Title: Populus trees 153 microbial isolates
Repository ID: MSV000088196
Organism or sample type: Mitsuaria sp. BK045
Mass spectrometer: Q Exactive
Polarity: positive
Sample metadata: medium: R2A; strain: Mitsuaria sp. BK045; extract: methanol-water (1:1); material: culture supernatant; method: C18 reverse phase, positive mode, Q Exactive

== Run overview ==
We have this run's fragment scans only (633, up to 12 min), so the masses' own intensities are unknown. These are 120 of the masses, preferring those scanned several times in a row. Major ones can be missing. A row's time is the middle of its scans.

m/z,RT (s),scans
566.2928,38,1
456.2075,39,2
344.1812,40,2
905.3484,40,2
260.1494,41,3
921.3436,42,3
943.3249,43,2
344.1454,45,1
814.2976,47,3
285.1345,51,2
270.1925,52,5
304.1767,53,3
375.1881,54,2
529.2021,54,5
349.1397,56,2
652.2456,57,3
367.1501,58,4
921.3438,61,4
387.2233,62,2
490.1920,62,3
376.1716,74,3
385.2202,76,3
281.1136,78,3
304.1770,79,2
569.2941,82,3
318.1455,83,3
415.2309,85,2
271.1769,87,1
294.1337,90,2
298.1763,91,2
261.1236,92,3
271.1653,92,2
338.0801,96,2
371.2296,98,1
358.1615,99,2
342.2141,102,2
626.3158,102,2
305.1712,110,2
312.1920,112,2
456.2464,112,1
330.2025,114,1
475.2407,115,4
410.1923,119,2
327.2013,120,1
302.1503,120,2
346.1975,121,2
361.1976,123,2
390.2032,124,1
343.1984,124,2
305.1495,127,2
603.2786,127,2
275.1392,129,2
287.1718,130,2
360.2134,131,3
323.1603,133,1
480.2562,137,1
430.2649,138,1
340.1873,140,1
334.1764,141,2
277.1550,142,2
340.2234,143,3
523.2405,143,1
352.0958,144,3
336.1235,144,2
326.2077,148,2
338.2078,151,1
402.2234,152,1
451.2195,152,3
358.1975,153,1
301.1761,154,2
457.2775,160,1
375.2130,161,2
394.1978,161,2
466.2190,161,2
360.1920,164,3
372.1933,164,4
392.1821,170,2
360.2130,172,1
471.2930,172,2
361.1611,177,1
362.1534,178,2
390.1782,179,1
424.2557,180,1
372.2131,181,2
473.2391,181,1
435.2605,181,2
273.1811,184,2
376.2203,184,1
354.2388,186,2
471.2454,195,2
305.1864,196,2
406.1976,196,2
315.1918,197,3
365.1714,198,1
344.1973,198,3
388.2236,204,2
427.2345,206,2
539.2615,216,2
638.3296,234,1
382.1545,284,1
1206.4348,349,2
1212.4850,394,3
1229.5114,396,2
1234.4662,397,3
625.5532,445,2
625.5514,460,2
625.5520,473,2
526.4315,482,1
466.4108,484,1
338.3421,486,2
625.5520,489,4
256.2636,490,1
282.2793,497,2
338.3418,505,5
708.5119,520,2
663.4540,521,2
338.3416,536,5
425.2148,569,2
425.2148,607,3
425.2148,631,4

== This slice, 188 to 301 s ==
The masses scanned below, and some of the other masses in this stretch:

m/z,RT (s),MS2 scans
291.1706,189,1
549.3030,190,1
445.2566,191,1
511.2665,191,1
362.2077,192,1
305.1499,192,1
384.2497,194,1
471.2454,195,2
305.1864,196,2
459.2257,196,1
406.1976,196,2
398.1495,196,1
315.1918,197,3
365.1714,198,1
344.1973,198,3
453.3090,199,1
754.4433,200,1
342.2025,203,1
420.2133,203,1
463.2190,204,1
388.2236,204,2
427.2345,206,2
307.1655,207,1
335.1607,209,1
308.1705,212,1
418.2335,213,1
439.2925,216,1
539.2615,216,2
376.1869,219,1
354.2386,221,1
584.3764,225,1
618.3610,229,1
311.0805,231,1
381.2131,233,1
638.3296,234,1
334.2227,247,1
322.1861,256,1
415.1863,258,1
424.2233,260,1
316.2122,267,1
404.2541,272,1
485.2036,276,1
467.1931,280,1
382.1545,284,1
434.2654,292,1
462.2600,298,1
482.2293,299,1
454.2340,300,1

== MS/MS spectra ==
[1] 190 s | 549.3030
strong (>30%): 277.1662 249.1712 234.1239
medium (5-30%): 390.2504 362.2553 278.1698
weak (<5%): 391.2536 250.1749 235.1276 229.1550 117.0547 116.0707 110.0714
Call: Best ion formula, uncertain: C26H41N6O7+. A better scan would help confirm this.
Peaks:
229.1550 C11H21N2O3+
234.1239 C12H16N3O2+
249.1712 C13H21N4O+
277.1662 C14H21N4O2+
362.2553 C19H32N5O2+
390.2504 C20H32N5O3+

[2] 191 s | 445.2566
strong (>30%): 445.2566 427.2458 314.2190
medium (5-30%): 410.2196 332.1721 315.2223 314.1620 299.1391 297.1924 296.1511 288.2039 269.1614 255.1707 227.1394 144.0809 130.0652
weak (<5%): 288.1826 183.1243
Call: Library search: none. No formula scored well. Precursor loses H2O to 427.2458. Fragments with one fitting formula: 144.0809 C10H10N+, 130.0652 C9H8N+.

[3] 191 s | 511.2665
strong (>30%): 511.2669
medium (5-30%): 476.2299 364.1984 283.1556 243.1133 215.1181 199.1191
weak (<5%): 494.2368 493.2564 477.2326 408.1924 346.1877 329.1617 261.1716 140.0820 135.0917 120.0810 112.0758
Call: Ion C26H35N6O5+, likely [M+H]+ of C26H34N6O5; structure open. Class: Polypeptides.
Peaks:
112.0758 C6H10NO+
120.0810 C8H10N+
135.0917 C8H11N2+
140.0820 C6H10N3O+
199.1191 C8H15N4O2+
215.1181 C13H15N2O+
243.1133 C14H15N2O2+
261.1716 C14H21N4O+
283.1556 C16H19N4O+
329.1617 C17H21N4O3+
346.1877 C17H24N5O3+
364.1984 C17H26N5O4+
408.1924 C23H26N3O4+
476.2299 C26H30N5O4+ (H2O + NH3 lost)
493.2564 C26H33N6O4+ (H2O lost)
511.2669 C26H35N6O5+ precursor

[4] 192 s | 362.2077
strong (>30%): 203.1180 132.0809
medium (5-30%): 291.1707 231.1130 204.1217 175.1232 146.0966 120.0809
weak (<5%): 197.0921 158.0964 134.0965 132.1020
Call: Ion C19H28N3O4+, likely [M+H]+ of C19H27N3O4; structure open.
Peaks:
120.0809 C8H10N+
132.0809 C9H10N+
146.0966 C10H12N+
175.1232 C11H15N2+
203.1180 C12H15N2O+
231.1130 C13H15N2O2+
291.1707 C16H23N2O3+ (C3H5NO lost)

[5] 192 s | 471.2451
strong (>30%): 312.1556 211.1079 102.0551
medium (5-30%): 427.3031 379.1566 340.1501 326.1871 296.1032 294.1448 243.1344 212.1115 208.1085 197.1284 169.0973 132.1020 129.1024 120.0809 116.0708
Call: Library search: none. Ranked ion formulas (unconfirmed): C21H35N4O8+, score 0.30. Fragments with one fitting formula: 169.0973 C8H13N2O2+, 132.1020 C6H14NO2+, 129.1024 C6H13N2O+, 120.0809 C8H10N+, 116.0708 C5H10NO2+, 102.0551 C4H8NO2+.

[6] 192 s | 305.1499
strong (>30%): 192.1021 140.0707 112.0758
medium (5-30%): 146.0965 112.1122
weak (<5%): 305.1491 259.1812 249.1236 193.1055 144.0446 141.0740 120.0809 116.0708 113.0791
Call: Ion C16H21N2O4+, likely [M+H]+ of C16H20N2O4; structure open.
Peaks:
112.0758 C6H10NO+
112.1122 C7H14N+
120.0809 C8H10N+
140.0707 C7H10NO2+
146.0965 C10H12N+
192.1021 C11H14NO2+
305.1491 C16H21N2O4+ precursor
Structure candidates for C16H20N2O4 [M+H]+, most likely first:
CC(=O)N1CCCC1C(=O)NC(Cc1ccccc1)C(=O)O: 0.28
CC(=O)NC(Cc1ccccc1)C(=O)N1CCCC1C(=O)O: 0.06
none of these: 0.66

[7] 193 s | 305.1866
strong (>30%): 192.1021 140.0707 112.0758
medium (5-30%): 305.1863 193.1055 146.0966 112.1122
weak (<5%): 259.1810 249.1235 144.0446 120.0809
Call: Ion C17H25N2O3+, likely [M+H]+ of C17H24N2O3; structure open.
Peaks:
112.0758 C6H10NO+
112.1122 C7H14N+
140.0707 C7H10NO2+
146.0966 C10H12N+
192.1021 C11H14NO2+
305.1863 C17H25N2O3+ precursor

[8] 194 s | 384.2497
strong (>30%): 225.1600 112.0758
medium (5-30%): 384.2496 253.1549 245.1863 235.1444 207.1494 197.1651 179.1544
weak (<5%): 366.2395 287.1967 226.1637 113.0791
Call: Ion C19H34N3O5+, likely [M+H]+ of C19H33N3O5; structure open.
Peaks:
112.0758 C6H10NO+
179.1544 C11H19N2+
197.1651 C11H21N2O+
207.1494 C12H19N2O+
225.1600 C12H21N2O2+
235.1444 C13H19N2O2+
245.1863 C12H25N2O3+
253.1549 C13H21N2O3+
384.2496 C19H34N3O5+ precursor

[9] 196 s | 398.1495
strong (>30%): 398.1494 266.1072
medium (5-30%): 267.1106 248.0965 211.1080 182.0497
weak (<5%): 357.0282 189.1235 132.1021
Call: Tentatively 2-Methylthioribosyl-trans-zeatin, CSc1nc(NCC=C(C)CO)c2ncn(C3OC(CO)C(O)C3O)c2n1 (C16H23N5O5S, [M+H]+).
Peaks:
132.1021 C6H14NO2+
182.0497 C6H8N5S+
211.1080 C10H15N2O3+
248.0965 C11H14N5S+
266.1072 C11H16N5OS+
398.1494 C16H24N5O5S+ precursor
Structure candidates for C16H23N5O5S [M+H]+, most likely first:
2-Methylthioribosyl-trans-zeatin, CSc1nc(NCC=C(C)CO)c2ncn(C3OC(CO)C(O)C3O)c2n1: 0.69
none of these: 0.31

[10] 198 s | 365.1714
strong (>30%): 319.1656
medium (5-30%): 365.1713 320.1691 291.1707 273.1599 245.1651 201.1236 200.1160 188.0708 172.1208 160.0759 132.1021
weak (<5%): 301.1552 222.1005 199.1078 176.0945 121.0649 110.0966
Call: Best ion formula, uncertain: C18H25N2O6+.
Peaks:
110.0966 C7H12N+
121.0649 C8H9O+
132.1021 C6H14NO2+
160.0759 C10H10NO+
188.0708 C11H10NO2+
199.1078 C9H15N2O3+
201.1236 C9H17N2O3+
245.1651 C15H21N2O+
273.1599 C16H21N2O2+ (C2H4O4 lost)
291.1707 C16H23N2O3+ (C2H2O3 lost)
301.1552 C17H21N2O3+ (CH2O2 + H2O lost)
319.1656 C17H23N2O4+ (CH2O2 lost)
365.1713 C18H25N2O6+ precursor

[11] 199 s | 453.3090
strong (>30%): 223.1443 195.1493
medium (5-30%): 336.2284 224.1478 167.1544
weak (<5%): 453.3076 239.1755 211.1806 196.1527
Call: Ion C23H41N4O5+, likely [M+H]+ of C23H40N4O5; structure open.
Peaks:
167.1544 C10H19N2+
195.1493 C11H19N2O+
223.1443 C12H19N2O2+
336.2284 C18H30N3O3+
453.3076 C23H41N4O5+ precursor

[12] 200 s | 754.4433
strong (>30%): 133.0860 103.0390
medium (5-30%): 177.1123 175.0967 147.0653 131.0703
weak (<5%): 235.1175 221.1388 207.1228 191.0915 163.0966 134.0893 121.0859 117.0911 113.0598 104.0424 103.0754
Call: Ion C32H68NO18+, likely [M+NH4]+ of C32H64O18; structure open.
Peaks:
103.0390 C4H7O3+
131.0703 C6H11O3+
133.0860 C6H13O3+
147.0653 C6H11O4+
175.0967 C8H15O4+
177.1123 C8H17O4+
191.0915 C8H15O5+
207.1228 C9H19O5+

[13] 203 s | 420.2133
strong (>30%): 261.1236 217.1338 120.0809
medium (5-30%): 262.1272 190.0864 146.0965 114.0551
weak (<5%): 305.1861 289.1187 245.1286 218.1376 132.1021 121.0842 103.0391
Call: Ion C21H30N3O6+, likely [M+H]+ of C21H29N3O6; structure open.
Peaks:
114.0551 C5H8NO2+
120.0809 C8H10N+
146.0965 C10H12N+
190.0864 C11H12NO2+
217.1338 C13H17N2O+
245.1286 C14H17N2O2+
261.1236 C14H17N2O3+
289.1187 C15H17N2O4+

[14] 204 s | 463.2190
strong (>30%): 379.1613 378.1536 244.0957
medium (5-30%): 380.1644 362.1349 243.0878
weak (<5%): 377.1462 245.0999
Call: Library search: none. Ranked ion formulas (unconfirmed): C22H31N4O7+, score 0.42.

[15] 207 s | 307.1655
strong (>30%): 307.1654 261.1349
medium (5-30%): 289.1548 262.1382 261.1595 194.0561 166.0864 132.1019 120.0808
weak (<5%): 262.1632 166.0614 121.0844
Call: Ion C16H23N2O4+, likely [M+H]+ of C16H22N2O4; structure open.
Peaks:
120.0808 C8H10N+
132.1019 C6H14NO2+
166.0864 C9H12NO2+
261.1595 C15H21N2O2+ (CH2O2 lost)
289.1548 C16H21N2O3+ (H2O lost)
307.1654 C16H23N2O4+ precursor

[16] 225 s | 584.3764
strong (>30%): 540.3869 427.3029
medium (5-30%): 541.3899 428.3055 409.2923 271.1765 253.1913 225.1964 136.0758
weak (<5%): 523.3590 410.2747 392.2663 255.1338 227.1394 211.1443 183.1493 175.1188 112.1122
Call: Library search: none. No formula scored well. Precursor loses CO2 to 540.3869. Fragments with one fitting formula: 136.0758 C8H10NO+.

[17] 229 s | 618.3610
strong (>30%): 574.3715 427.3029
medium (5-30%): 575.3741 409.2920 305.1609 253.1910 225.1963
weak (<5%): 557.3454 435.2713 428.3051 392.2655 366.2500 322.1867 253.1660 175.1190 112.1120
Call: Ion C30H48N7O7+, likely [M+H]+ of C30H47N7O7; structure open.
Peaks:
112.1120 C7H14N+
225.1963 C13H25N2O+
253.1910 C14H25N2O2+
305.1609 C15H21N4O3+
427.3029 C20H39N6O4+
574.3715 C29H48N7O5+ (CO2 lost)

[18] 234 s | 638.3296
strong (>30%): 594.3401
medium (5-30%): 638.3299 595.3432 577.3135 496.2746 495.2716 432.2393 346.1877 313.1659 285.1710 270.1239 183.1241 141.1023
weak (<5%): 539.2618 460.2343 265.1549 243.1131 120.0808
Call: Best ion formula, uncertain: C32H44N7O7+.
Peaks:
120.0808 C8H10N+
141.1023 C7H13N2O+
183.1241 C8H15N4O+
243.1131 C14H15N2O2+
265.1549 C14H21N2O3+
270.1239 C15H16N3O2+
285.1710 C16H21N4O+
313.1659 C17H21N4O2+
346.1877 C17H24N5O3+
495.2716 C26H35N6O4+
577.3135 C31H41N6O5+ (CH3NO2 lost)
594.3401 C31H44N7O5+ (CO2 lost)
638.3299 C32H44N7O7+ precursor

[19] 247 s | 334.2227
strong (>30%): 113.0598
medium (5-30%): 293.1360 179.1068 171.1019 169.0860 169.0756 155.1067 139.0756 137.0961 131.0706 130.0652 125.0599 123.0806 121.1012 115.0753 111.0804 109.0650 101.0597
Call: Ion C16H32NO6+, likely [M+NH4]+ of C16H28O6; structure open.
Peaks:
101.0597 C5H9O2+
109.0650 C7H9O+
111.0804 C7H11O+
113.0598 C6H9O2+
115.0753 C6H11O2+
121.1012 C9H13+
123.0806 C8H11O+
125.0599 C7H9O2+
131.0706 C6H11O3+
137.0961 C9H13O+
139.0756 C8H11O2+
155.1067 C9H15O2+
169.0860 C9H13O3+
171.1019 C9H15O3+
179.1068 C11H15O2+

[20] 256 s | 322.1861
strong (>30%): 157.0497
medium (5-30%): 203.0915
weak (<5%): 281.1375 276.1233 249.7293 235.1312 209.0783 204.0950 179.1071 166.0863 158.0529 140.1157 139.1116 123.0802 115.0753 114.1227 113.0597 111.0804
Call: Ion C14H28NO7+, likely [M+NH4]+ of C14H24O7; structure open.
Peaks:
123.0802 C8H11O+
157.0497 C7H9O4+
203.0915 C9H15O5+

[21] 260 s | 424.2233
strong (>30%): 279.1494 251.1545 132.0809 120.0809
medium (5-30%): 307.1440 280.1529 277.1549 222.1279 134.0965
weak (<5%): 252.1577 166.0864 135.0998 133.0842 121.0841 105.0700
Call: Ion C24H30N3O4+, likely [M+H]+ of C24H29N3O4; structure open.
Peaks:
120.0809 C8H10N+
132.0809 C9H10N+
134.0965 C9H12N+
222.1279 C16H16N+
251.1545 C17H19N2+
277.1549 C15H21N2O3+
279.1494 C18H19N2O+
307.1440 C19H19N2O2+

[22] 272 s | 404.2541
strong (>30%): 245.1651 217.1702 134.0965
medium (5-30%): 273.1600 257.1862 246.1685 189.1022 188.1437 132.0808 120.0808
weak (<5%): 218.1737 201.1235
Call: Ion C22H34N3O4+, likely [M+H]+ of C22H33N3O4; structure open.
Peaks:
120.0808 C8H10N+
132.0808 C9H10N+
134.0965 C9H12N+
188.1437 C13H18N+
189.1022 C11H13N2O+
201.1235 C9H17N2O3+
217.1702 C14H21N2+
245.1651 C15H21N2O+
257.1862 C13H25N2O3+
273.1600 C16H21N2O2+

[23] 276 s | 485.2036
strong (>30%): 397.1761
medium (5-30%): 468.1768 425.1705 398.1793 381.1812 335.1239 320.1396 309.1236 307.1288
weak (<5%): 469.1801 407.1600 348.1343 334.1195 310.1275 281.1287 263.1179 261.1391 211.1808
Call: Best ion formula, uncertain: C24H29N4O7+.
Peaks:
263.1179 C17H15N2O+
307.1288 C15H19N2O5+
309.1236 C18H17N2O3+
320.1396 C19H18N3O2+
335.1239 C16H19N2O6+
348.1343 C20H18N3O3+
381.1812 C22H25N2O4+
397.1761 C22H25N2O5+ (C2H4N2O2 lost)
425.1705 C23H25N2O6+ (CH4N2O lost)
468.1768 C24H26N3O7+ (NH3 lost)

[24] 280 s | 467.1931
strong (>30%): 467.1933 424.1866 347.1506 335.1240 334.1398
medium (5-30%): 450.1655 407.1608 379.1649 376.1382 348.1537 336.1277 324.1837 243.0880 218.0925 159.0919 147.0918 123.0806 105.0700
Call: Best ion formula, uncertain: C24H27N4O6+.
Peaks:
105.0700 C8H9+
123.0806 C8H11O+
147.0918 C9H11N2+
159.0919 C10H11N2+
218.0925 C11H12N3O2+
243.0880 C12H11N4O2+
334.1398 C16H20N3O5+
335.1240 C16H19N2O6+
347.1506 C20H19N4O2+
376.1382 C17H20N4O6+•
379.1649 C22H23N2O4+ (C2H4N2O2 lost)
407.1608 C23H23N2O5+ (CH4N2O lost)
424.1866 C23H26N3O5+ (HNCO lost)
450.1655 C24H24N3O6+ (NH3 lost)
467.1933 C24H27N4O6+ precursor

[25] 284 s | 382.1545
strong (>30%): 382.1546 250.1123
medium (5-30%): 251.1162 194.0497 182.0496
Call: [M+H]+ of C16H23N5O4S, probably CSc1nc(NCC=C(C)C)c2ncn(C3OC(CO)C(O)C3O)c2n1. Class: Purine nucleosides.
Peaks:
182.0496 C6H8N5S+
194.0497 C7H8N5S+
250.1123 C11H16N5S+
382.1546 C16H24N5O4S+ precursor
Structure candidates for C16H23N5O4S [M+H]+, most likely first:
CSc1nc(NCC=C(C)C)c2ncn(C3OC(CO)C(O)C3O)c2n1: 0.74
none of these: 0.26

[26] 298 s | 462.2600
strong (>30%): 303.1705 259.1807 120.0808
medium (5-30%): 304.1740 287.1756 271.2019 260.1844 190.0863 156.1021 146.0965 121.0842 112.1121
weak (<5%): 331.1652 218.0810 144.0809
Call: Ion C24H36N3O6+, likely [M+H]+ of C24H35N3O6; structure open.
Peaks:
112.1121 C7H14N+
120.0808 C8H10N+
146.0965 C10H12N+
156.1021 C8H14NO2+
190.0863 C11H12NO2+
259.1807 C16H23N2O+
271.2019 C14H27N2O3+
287.1756 C17H23N2O2+
303.1705 C17H23N2O3+
331.1652 C18H23N2O4+

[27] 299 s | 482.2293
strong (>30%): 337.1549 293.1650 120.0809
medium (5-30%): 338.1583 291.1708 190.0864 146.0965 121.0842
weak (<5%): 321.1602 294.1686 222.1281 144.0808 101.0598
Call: Ion C26H32N3O6+, likely [M+H]+ of C26H31N3O6; structure open.
Peaks:
120.0809 C8H10N+
144.0808 C10H10N+
146.0965 C10H12N+
190.0864 C11H12NO2+
291.1708 C16H23N2O3+
293.1650 C19H21N2O+
337.1549 C20H21N2O3+

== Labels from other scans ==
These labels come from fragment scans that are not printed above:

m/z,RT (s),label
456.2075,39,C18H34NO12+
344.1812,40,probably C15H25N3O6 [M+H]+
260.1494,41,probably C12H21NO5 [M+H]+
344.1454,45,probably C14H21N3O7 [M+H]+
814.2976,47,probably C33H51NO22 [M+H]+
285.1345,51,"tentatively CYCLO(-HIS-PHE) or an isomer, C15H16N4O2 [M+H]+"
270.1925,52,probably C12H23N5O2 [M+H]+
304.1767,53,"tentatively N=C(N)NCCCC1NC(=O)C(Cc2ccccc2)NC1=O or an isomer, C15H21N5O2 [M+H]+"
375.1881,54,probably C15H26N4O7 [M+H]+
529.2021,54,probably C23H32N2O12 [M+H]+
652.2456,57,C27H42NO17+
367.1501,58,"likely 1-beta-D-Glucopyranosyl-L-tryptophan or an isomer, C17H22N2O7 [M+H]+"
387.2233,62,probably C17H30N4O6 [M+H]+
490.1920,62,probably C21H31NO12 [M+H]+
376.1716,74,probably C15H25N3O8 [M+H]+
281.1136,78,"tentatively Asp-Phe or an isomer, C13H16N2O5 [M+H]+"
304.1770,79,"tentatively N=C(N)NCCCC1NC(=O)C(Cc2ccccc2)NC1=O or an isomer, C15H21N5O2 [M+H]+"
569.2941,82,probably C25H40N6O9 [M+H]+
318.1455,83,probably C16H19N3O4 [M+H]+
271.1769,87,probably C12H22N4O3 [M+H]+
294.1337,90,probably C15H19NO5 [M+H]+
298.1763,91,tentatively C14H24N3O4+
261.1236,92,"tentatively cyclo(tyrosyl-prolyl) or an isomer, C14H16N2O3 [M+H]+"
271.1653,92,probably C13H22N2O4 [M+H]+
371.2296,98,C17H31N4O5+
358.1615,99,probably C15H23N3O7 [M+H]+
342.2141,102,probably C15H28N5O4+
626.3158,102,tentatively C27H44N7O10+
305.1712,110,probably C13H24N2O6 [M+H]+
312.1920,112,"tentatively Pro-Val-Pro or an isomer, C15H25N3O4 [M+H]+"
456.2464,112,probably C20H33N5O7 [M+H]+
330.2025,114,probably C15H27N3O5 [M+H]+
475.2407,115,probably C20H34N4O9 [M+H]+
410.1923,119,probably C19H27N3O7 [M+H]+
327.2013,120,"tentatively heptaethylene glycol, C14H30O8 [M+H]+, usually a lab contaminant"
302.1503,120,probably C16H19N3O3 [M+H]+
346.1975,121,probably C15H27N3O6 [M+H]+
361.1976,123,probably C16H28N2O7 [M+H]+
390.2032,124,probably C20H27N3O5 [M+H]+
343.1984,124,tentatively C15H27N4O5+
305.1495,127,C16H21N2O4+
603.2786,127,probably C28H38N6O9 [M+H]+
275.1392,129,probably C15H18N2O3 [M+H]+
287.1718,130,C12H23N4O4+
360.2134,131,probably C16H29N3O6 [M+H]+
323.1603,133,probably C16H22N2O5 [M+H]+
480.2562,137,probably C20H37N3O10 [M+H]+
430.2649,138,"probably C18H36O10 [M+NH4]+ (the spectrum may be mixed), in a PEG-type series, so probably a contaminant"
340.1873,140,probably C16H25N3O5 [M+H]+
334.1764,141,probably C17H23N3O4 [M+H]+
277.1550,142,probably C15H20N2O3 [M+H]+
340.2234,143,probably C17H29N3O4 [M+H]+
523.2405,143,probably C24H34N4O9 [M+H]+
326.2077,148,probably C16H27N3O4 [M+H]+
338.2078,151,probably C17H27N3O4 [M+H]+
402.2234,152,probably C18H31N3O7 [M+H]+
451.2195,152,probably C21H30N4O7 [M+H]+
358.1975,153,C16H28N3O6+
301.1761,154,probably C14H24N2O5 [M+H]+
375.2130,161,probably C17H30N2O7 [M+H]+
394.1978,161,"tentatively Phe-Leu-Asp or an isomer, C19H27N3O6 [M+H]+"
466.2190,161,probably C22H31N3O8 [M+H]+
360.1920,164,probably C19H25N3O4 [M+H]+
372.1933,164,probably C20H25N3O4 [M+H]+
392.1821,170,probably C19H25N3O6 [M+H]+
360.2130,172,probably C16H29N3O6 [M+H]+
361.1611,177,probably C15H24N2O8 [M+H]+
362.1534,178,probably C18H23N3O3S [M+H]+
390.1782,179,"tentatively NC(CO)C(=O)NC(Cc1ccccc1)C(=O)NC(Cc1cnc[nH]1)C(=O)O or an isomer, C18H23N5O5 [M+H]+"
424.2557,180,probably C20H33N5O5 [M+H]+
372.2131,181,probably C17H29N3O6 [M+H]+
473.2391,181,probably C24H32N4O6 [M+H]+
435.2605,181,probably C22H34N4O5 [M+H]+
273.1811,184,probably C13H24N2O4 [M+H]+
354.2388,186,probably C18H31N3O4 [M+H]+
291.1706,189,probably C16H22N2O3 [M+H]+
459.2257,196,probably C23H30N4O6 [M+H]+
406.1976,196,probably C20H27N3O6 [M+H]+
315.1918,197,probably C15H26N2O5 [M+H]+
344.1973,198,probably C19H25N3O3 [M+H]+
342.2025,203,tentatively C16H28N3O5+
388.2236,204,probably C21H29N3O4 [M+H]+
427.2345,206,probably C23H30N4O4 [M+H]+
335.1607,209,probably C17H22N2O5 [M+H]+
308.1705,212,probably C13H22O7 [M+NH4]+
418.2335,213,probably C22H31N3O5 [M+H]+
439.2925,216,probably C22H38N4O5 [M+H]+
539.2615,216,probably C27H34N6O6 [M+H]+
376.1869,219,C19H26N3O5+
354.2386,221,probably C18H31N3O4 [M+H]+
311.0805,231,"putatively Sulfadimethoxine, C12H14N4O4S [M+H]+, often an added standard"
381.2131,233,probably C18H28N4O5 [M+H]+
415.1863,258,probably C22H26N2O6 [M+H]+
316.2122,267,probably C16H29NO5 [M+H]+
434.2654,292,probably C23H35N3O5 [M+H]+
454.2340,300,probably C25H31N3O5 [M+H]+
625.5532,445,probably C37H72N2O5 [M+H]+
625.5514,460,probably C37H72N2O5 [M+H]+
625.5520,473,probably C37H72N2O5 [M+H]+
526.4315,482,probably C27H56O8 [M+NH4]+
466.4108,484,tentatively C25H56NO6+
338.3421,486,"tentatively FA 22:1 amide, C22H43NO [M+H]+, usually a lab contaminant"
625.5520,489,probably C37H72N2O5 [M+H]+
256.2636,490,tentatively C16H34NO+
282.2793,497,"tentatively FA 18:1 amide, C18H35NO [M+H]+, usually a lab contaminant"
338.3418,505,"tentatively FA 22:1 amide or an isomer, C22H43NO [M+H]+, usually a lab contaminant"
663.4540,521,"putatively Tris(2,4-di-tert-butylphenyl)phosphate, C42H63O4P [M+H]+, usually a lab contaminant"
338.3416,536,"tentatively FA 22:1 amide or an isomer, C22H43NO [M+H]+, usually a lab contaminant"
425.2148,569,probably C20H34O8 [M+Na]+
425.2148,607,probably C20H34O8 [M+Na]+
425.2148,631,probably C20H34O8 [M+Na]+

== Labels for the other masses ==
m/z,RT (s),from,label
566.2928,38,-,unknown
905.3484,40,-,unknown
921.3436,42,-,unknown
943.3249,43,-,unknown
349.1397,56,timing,probably [M+H-H2O]+ of the molecule that gives 367.1501 (likely 1-beta-D-Glucopyranosyl-L-tryptophan or an isomer)
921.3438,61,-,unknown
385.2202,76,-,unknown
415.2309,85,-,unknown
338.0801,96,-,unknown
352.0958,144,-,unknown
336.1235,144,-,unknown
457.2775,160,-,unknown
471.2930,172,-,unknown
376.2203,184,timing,probably [M+Na]+ of the molecule that gives 354.2388 (C18H31N3O4)
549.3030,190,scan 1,tentatively C26H41N6O7+
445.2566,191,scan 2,unknown
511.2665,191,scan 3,probably C26H34N6O5 [M+H]+
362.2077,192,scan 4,probably C19H27N3O4 [M+H]+
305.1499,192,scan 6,probably C16H20N2O4 [M+H]+
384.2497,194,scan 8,probably C19H33N3O5 [M+H]+
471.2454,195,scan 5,unknown
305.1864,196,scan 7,probably C17H24N2O3 [M+H]+
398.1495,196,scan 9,"tentatively 2-Methylthioribosyl-trans-zeatin, C16H23N5O5S [M+H]+"
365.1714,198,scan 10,tentatively C18H25N2O6+
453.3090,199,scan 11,probably C23H40N4O5 [M+H]+
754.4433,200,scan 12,probably C32H64O18 [M+NH4]+
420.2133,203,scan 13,probably C21H29N3O6 [M+H]+
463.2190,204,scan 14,unknown
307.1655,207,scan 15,probably C16H22N2O4 [M+H]+
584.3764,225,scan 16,unknown
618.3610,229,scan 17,probably C30H47N7O7 [M+H]+
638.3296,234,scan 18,tentatively C32H44N7O7+
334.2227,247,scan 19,probably C16H28O6 [M+NH4]+
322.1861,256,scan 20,probably C14H24O7 [M+NH4]+
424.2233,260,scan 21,probably C24H29N3O4 [M+H]+
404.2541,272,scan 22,probably C22H33N3O4 [M+H]+
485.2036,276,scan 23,tentatively C24H29N4O7+
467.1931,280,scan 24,tentatively C24H27N4O6+
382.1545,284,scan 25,"likely CSc1nc(NCC=C(C)C)c2ncn(C3OC(CO)C(O)C3O)c2n1, C16H23N5O4S [M+H]+"
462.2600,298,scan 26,probably C24H35N3O6 [M+H]+
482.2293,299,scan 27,probably C26H31N3O6 [M+H]+
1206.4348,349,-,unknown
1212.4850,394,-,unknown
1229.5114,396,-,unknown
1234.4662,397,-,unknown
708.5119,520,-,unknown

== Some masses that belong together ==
- At 58 s, 2 masses probably come from one molecule, likely 1-beta-D-Glucopyranosyl-L-tryptophan or an isomer (C17H22N2O7): 367.1501 [M+H]+ and 349.1397 [M+H-H2O]+.
- At 186 s, 2 masses probably come from one molecule, C18H31N3O4: 354.2388 [M+H]+ and 376.2203 [M+Na]+.